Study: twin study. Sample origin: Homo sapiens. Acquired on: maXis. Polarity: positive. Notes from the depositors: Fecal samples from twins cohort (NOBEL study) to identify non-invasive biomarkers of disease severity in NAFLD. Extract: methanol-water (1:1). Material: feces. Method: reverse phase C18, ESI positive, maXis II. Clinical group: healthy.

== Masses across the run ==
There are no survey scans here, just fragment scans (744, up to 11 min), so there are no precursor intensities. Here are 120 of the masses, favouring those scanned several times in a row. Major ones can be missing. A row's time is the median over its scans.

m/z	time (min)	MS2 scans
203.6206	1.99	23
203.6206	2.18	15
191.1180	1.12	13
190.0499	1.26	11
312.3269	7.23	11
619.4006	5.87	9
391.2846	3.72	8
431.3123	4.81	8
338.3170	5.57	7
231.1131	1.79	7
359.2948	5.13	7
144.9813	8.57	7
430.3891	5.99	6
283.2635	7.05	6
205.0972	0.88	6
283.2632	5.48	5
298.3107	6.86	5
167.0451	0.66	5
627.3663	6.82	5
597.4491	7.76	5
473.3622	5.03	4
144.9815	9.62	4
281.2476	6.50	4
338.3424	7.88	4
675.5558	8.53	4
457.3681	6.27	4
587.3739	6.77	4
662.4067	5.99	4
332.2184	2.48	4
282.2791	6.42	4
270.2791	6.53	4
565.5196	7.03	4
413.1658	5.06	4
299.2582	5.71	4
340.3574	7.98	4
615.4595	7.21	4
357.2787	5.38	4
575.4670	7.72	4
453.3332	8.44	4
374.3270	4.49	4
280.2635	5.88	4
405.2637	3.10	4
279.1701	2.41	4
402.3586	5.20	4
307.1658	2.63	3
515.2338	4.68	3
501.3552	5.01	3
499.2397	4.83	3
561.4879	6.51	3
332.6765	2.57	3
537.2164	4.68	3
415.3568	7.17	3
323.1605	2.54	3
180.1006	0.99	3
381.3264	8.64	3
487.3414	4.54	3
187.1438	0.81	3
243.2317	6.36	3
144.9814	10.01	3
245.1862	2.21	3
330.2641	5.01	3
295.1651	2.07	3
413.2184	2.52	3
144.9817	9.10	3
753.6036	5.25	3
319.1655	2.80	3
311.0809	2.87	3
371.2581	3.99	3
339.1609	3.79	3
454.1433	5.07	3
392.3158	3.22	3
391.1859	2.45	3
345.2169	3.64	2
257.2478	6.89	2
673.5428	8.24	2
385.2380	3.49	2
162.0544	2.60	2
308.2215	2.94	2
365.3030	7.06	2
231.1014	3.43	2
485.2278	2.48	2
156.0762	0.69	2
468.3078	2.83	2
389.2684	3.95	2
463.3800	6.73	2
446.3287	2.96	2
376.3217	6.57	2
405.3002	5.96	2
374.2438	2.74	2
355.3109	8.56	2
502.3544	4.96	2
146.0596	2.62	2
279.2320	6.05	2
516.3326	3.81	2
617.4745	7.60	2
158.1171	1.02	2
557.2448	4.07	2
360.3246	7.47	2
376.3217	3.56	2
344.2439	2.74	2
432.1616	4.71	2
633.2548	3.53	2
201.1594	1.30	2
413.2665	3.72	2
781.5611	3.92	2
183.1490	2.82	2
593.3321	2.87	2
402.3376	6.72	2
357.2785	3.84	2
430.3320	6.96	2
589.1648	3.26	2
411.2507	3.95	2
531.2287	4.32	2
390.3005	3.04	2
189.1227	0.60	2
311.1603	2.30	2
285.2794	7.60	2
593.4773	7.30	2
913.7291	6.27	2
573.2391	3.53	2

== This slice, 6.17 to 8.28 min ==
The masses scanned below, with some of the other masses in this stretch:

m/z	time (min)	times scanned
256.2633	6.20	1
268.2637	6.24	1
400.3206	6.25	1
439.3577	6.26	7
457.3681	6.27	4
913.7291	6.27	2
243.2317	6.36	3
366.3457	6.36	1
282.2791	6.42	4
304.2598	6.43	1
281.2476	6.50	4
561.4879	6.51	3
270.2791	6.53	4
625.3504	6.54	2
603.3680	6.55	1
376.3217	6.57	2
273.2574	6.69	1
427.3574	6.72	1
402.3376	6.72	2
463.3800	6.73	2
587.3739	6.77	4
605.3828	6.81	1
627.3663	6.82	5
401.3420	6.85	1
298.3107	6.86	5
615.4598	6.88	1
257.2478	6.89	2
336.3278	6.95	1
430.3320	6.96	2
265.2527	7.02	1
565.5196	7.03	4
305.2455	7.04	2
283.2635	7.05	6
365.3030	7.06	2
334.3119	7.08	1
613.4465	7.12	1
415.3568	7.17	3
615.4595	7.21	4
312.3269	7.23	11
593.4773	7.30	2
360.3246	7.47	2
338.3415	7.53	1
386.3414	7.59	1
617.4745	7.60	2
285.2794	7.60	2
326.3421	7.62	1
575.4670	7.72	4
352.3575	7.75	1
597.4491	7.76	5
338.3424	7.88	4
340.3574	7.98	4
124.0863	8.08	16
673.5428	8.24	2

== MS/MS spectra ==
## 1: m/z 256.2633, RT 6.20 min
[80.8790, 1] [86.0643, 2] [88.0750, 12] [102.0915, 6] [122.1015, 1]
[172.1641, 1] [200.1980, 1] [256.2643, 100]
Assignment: Likely formula C16H33NO ([M+H]+, ion C16H34NO+). (p = 0.91).
Annotated peaks:
- m/z 256.2643 precursor
- m/z 102.0915 C5H12NO+ (loss of C11H22)
- m/z 88.0750 C4H10NO+ (loss of C12H24)
Candidates for C16H33NO [M+H]+, with the chance of each:
- N-butyldodecanamide, CCCCCCCCCCCC(=O)NCCCC (0.11)
- Palmitamide, CCCCCCCCCCCCCCCC(N)=O (0.05)
- N-dodecylbutanamide, CCCCCCCCCCCCNC(=O)CCC (0.05)
- not listed (0.79)

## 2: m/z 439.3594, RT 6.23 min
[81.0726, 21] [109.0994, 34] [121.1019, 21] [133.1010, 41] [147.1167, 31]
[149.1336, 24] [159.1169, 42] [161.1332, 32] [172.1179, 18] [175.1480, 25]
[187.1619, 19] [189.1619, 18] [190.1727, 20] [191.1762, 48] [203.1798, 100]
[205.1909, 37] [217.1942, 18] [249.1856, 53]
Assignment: Ion formula C30H47O2+; adduct and structure open. This scan alone may not settle the call.

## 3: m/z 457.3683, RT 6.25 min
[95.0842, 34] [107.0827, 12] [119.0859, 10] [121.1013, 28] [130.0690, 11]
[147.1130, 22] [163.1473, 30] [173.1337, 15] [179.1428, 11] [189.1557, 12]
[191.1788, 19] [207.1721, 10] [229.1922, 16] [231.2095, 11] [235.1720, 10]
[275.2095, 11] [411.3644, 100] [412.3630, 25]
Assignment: Ion formula C30H49O3+; adduct and structure open.

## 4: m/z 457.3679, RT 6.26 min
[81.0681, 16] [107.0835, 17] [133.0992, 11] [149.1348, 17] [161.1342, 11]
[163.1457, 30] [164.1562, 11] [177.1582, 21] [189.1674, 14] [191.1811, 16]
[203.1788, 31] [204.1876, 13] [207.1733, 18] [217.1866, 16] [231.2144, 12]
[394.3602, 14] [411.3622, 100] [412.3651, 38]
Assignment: Ion formula C30H49O3+; adduct and structure open. Much of the strong signal is not assigned to this ion.

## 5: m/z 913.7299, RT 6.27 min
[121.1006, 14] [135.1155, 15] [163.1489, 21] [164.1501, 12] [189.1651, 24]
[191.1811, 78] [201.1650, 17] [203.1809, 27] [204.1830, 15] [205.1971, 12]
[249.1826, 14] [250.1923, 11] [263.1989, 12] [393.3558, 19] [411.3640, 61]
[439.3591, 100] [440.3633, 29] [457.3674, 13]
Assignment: Best ion formula, uncertain: C60H97O6+. This ion alone may not settle the call.

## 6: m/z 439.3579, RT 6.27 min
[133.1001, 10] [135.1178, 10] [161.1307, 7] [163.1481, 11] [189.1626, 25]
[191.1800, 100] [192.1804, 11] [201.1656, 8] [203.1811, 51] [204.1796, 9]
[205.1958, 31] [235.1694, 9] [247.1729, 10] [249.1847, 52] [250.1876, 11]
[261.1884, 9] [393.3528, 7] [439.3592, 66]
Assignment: Fragments with one fitting formula: 163.1481 C12H19+, 133.1001 C10H13+. Formula: undetermined. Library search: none.

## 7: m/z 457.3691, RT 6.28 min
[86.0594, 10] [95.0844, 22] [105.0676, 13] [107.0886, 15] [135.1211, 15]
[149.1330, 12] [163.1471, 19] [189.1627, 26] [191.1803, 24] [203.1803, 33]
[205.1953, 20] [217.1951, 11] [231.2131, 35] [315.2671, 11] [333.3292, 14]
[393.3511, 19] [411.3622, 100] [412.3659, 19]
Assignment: Ion formula C30H49O3+; adduct and structure open. (p = 0.98). Likely class: Prenol lipids.
Annotated peaks:
- m/z 411.3622 C29H47O+ (loss of CH2O2)
- m/z 393.3511 C29H45+ (loss of CH2O2 + H2O)
- m/z 315.2671 C22H35O+ (loss of C8H14O2)
- m/z 217.1951 C16H25+
- m/z 205.1953 C15H25+
- m/z 189.1627 C14H21+
- m/z 163.1471 C12H19+
- m/z 95.0844 C7H11+

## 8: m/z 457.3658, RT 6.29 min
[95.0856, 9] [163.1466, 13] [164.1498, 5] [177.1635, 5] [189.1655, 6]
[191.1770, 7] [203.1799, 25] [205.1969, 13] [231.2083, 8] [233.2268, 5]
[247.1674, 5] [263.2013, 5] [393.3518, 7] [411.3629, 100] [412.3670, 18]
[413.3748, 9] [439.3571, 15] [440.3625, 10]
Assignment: Ion formula C30H49O3+; adduct and structure open. (p = 1.00).
Annotated peaks:
- m/z 440.3625 C30H48O2+•
- m/z 439.3571 C30H47O2+ (loss of H2O)
- m/z 413.3748 C29H49O+ (loss of CO2)
- m/z 411.3629 C29H47O+ (loss of CH2O2)
- m/z 393.3518 C29H45+ (loss of CH2O2 + H2O)
- m/z 263.2013 C17H27O2+ (loss of C13H22O)
- m/z 247.1674 C16H23O2+
- m/z 233.2268 C17H29+
- m/z 203.1799 C15H23+
- m/z 177.1635 C13H21+
- m/z 163.1466 C12H19+
- m/z 95.0856 C7H11+

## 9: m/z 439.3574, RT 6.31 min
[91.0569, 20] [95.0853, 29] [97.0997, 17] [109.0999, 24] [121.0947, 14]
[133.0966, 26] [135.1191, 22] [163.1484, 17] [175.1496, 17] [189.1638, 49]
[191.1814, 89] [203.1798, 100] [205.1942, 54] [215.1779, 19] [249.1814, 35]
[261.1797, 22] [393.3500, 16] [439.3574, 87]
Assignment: Ion formula C30H47O2+; adduct and structure open.

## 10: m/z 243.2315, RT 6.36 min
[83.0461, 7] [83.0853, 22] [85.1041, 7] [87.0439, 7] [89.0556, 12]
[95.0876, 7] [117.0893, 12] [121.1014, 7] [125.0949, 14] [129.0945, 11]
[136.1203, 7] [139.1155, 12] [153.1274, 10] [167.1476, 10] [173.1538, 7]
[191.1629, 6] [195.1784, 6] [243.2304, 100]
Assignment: Likely formula C15H30O2 ([M+H]+, ion C15H31O2+).

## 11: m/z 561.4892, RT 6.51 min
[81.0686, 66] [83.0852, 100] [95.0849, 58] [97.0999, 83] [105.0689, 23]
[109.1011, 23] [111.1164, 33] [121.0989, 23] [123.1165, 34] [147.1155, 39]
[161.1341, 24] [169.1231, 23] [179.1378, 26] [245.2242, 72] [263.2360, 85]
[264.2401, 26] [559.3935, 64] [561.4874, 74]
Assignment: Ion formula C36H65O4+; adduct and structure open. (p = 1.00). Likely class: Fatty Acyls.
Annotated peaks:
- m/z 561.4874 precursor
- m/z 263.2360 C18H31O+
- m/z 245.2242 C18H29+
- m/z 147.1155 C11H15+
- m/z 123.1165 C9H15+
- m/z 111.1164 C8H15+
- m/z 109.1011 C8H13+
- m/z 105.0689 C8H9+
- m/z 97.0999 C7H13+
- m/z 95.0849 C7H11+
- m/z 83.0852 C6H11+
- m/z 81.0686 C6H9+

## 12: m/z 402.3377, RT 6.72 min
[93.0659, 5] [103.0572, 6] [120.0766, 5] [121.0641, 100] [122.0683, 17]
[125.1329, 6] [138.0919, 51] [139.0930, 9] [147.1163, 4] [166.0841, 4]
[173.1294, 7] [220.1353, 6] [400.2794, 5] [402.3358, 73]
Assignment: Ion formula C26H44NO2+; adduct and structure open. This scan alone may not settle the call. (p = 0.97).
Annotated peaks:
- m/z 402.3358 precursor
- m/z 147.1163 C11H15+
- m/z 125.1329 C9H17+
- m/z 121.0641 C8H9O+

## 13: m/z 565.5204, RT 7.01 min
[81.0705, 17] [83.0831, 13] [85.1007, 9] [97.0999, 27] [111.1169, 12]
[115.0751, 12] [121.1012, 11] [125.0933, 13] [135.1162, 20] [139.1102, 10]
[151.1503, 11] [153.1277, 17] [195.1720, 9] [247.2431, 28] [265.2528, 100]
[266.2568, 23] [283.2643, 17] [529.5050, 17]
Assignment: Ion formula C36H69O4+; adduct and structure open. (p = 1.00). Likely class: Fatty Acyls.
Annotated peaks:
- m/z 265.2528 C18H33O+
- m/z 153.1277 C10H17O+
- m/z 139.1102 C9H15O+
- m/z 135.1162 C10H15+
- m/z 121.1012 C9H13+
- m/z 115.0751 C6H11O2+
- m/z 111.1169 C8H15+
- m/z 97.0999 C7H13+
- m/z 85.1007 C6H13+
- m/z 81.0705 C6H9+

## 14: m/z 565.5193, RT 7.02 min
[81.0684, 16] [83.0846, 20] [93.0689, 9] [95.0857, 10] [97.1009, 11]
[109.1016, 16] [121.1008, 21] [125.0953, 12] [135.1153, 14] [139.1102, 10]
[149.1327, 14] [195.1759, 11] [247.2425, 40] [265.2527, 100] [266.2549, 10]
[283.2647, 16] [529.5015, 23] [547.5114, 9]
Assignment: Ion formula C36H69O4+; adduct and structure open. (p = 1.00). Likely class: Fatty Acyls.
Annotated peaks:
- m/z 265.2527 C18H33O+
- m/z 247.2425 C18H31+
- m/z 149.1327 C11H17+
- m/z 135.1153 C10H15+
- m/z 125.0953 C8H13O+
- m/z 121.1008 C9H13+
- m/z 109.1016 C8H13+
- m/z 97.1009 C7H13+
- m/z 95.0857 C7H11+
- m/z 93.0689 C7H9+
- m/z 83.0846 C6H11+

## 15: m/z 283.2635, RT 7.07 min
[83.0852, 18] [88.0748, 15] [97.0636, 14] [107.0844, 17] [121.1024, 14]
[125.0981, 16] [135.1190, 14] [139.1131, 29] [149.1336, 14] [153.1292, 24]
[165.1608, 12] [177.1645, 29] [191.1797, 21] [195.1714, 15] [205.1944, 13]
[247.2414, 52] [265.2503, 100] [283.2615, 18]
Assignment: Ion formula C18H35O2+; adduct and structure open. Possibly formed in the source. (p = 1.00).
Annotated peaks:
- m/z 283.2615 precursor
- m/z 265.2503 C18H33O+ (loss of H2O)
- m/z 247.2414 C18H31+ (loss of 2 H2O)
- m/z 205.1944 C15H25+
- m/z 107.0844 C8H11+
- m/z 97.0636 C6H9O+ (loss of C12H26O)
- m/z 83.0852 C6H11+

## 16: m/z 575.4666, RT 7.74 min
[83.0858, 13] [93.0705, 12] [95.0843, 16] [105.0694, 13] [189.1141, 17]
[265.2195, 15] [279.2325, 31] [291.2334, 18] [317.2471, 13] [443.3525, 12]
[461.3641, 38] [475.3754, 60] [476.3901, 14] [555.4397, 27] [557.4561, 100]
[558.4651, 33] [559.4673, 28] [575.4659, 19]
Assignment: Best ion formula, uncertain: C36H63O5+. (p = 0.89).
Annotated peaks:
- m/z 575.4659 precursor
- m/z 558.4651 C36H62O4+•
- m/z 557.4561 C36H61O4+ (loss of H2O)
- m/z 475.3754 C30H51O4+ (loss of C6H12O)
- m/z 443.3525 C29H47O3+ (loss of C7H16O2)
- m/z 317.2471 C21H33O2+
- m/z 279.2325 C18H31O2+
- m/z 105.0694 C8H9+
- m/z 95.0843 C7H11+
- m/z 93.0705 C7H9+
- m/z 83.0858 C6H11+

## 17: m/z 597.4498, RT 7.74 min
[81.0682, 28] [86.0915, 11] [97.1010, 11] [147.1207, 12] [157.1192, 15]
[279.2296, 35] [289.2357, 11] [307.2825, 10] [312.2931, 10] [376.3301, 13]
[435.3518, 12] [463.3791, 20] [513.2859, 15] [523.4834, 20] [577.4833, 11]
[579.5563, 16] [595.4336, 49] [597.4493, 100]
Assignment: Best ion formula, uncertain: C38H61O5+. This scan alone may not settle the call.

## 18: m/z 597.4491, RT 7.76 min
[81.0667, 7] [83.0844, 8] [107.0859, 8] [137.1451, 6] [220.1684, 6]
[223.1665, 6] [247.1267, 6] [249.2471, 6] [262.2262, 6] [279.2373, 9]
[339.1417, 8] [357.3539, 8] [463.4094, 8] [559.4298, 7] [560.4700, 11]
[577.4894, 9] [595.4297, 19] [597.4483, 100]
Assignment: Best ion formula, uncertain: C38H61O5+. This scan alone may not settle the call.

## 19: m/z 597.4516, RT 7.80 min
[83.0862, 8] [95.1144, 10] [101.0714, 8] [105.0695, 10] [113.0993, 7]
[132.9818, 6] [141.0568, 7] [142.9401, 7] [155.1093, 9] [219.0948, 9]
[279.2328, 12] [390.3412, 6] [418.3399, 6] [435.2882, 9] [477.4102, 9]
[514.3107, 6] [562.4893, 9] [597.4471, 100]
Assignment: Best ion formula, uncertain: C38H61O5+. This scan alone may not settle the call.

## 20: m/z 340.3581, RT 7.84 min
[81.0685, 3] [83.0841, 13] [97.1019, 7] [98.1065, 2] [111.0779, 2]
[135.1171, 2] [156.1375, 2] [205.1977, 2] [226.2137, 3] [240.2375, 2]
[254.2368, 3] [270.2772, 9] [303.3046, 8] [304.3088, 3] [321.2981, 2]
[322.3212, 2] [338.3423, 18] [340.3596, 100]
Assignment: Fragments with one fitting formula: 135.1171 C10H15+. Formula: undetermined. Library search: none.

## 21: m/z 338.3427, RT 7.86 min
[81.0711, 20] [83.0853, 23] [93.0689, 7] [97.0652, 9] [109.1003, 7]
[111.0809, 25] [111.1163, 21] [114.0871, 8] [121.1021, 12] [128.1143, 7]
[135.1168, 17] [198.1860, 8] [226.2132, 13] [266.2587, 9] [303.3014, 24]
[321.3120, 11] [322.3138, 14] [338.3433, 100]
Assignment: Fragments with one fitting formula: 135.1168 C10H15+, 111.1163 C8H15+, 111.0809 C7H11O+, 109.1003 C8H13+, 97.0652 C6H9O+, 93.0689 C7H9+, 83.0853 C6H11+. Formula: undetermined. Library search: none.

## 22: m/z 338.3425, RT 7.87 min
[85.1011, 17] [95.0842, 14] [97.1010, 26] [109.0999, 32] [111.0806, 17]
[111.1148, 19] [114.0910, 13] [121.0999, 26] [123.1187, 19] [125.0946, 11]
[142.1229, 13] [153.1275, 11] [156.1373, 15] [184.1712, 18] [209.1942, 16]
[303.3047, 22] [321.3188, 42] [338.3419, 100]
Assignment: Best ion formula, uncertain: C22H44NO+. (p = 0.87).
Annotated peaks:
- m/z 338.3419 precursor
- m/z 303.3047 C22H39+ (loss of H2O + NH3)
- m/z 156.1373 C9H18NO+ (loss of C13H26)
- m/z 153.1275 C10H17O+ (loss of C12H27N)
- m/z 142.1229 C8H16NO+ (loss of C14H28)
- m/z 125.0946 C8H13O+
- m/z 121.0999 C9H13+
- m/z 114.0910 C6H12NO+
- m/z 111.0806 C7H11O+
- m/z 109.0999 C8H13+
- m/z 97.1010 C7H13+
- m/z 95.0842 C7H11+
- m/z 85.1011 C6H13+

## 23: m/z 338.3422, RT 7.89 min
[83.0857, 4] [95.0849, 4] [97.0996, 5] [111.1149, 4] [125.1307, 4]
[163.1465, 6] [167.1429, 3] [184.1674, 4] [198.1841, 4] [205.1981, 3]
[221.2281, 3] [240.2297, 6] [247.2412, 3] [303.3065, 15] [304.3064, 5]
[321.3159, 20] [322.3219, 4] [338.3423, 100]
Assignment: Ion formula C22H44NO+; adduct and structure open. This scan alone may not settle the call.

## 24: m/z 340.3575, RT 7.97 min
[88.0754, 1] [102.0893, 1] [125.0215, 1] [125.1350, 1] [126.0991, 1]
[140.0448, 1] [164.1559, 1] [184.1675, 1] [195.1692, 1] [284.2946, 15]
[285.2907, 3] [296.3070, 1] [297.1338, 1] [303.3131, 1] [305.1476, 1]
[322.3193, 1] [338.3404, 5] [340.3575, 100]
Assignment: Likely formula C22H45NO ([M+H]+, ion C22H46NO+). This scan alone may not settle the call. (p = 0.86).
Annotated peaks:
- m/z 340.3575 precursor
- m/z 284.2946 C18H38NO+ (loss of C4H8)
- m/z 88.0754 C4H10NO+
Candidates for C22H45NO [M+H]+, with the chance of each:
- N-butyloctadecanamide, CCCCCCCCCCCCCCCCCC(=O)NCCCC (0.35)
- not listed (0.65)

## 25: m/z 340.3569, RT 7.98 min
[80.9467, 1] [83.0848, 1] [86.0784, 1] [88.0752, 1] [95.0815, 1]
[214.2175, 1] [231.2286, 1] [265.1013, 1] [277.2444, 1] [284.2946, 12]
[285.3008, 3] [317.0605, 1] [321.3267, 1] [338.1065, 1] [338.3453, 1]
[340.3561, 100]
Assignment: Likely formula C22H45NO ([M+H]+, ion C22H46NO+). This scan alone may not settle the call. (p = 0.86).
Annotated peaks:
- m/z 340.3561 precursor
- m/z 284.2946 C18H38NO+ (loss of C4H8)
- m/z 88.0752 C4H10NO+
- m/z 83.0848 C6H11+
Candidates for C22H45NO [M+H]+, with the chance of each:
- N-butyloctadecanamide, CCCCCCCCCCCCCCCCCC(=O)NCCCC (0.35)
- not listed (0.65)

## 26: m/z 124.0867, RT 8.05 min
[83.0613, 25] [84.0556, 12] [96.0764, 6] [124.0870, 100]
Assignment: Ion formula C6H10N3+; adduct and structure open. This scan alone may not settle the call.

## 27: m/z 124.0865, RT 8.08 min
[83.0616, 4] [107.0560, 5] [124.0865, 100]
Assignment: Best ion formula, uncertain: C6H10N3+. This scan alone may not settle the call.

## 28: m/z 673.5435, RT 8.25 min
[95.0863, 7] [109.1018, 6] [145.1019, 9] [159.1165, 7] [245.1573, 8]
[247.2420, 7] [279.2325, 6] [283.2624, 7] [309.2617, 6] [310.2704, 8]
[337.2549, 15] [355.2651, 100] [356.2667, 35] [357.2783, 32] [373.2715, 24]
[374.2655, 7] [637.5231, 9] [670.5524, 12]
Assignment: Best ion formula, uncertain: C42H73O6+. This scan alone may not settle the call.

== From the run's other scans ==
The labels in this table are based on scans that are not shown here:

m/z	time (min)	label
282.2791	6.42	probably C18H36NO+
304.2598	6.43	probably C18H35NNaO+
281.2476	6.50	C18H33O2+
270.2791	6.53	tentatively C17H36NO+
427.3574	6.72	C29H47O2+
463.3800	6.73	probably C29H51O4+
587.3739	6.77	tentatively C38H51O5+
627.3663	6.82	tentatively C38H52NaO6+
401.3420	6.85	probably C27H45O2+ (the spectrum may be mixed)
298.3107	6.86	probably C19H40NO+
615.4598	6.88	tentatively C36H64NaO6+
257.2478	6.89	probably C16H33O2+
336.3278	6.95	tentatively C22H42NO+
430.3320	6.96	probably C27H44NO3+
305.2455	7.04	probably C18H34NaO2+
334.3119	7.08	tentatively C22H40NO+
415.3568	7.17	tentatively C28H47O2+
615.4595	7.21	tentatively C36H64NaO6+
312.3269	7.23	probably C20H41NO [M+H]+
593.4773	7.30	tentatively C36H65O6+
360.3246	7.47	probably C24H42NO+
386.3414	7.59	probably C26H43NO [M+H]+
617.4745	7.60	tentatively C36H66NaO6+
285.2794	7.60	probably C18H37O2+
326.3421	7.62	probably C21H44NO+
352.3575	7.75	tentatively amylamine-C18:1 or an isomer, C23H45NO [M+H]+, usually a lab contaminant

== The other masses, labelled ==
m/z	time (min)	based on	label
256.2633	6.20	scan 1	probably C16H33NO [M+H]+
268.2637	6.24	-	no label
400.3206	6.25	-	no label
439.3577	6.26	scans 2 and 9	probably C30H47O2+
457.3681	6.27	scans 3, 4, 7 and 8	probably C30H49O3+
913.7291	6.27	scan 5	tentatively C60H97O6+
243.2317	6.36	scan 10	probably C15H30O2 [M+H]+
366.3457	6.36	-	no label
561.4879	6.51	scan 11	C36H65O4+
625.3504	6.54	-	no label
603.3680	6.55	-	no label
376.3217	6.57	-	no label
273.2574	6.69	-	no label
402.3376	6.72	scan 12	probably C26H44NO2+
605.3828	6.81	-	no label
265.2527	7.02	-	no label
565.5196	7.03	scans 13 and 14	C36H69O4+
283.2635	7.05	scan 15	C18H35O2+
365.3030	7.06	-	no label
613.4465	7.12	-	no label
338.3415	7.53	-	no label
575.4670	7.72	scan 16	tentatively C36H63O5+
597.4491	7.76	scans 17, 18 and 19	tentatively C38H61O5+
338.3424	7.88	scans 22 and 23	tentatively C22H44NO+
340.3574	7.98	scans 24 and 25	probably C22H45NO [M+H]+
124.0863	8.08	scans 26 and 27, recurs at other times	probably C6H10N3+ (perhaps background, or a peak's tail)
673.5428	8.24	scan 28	tentatively C42H73O6+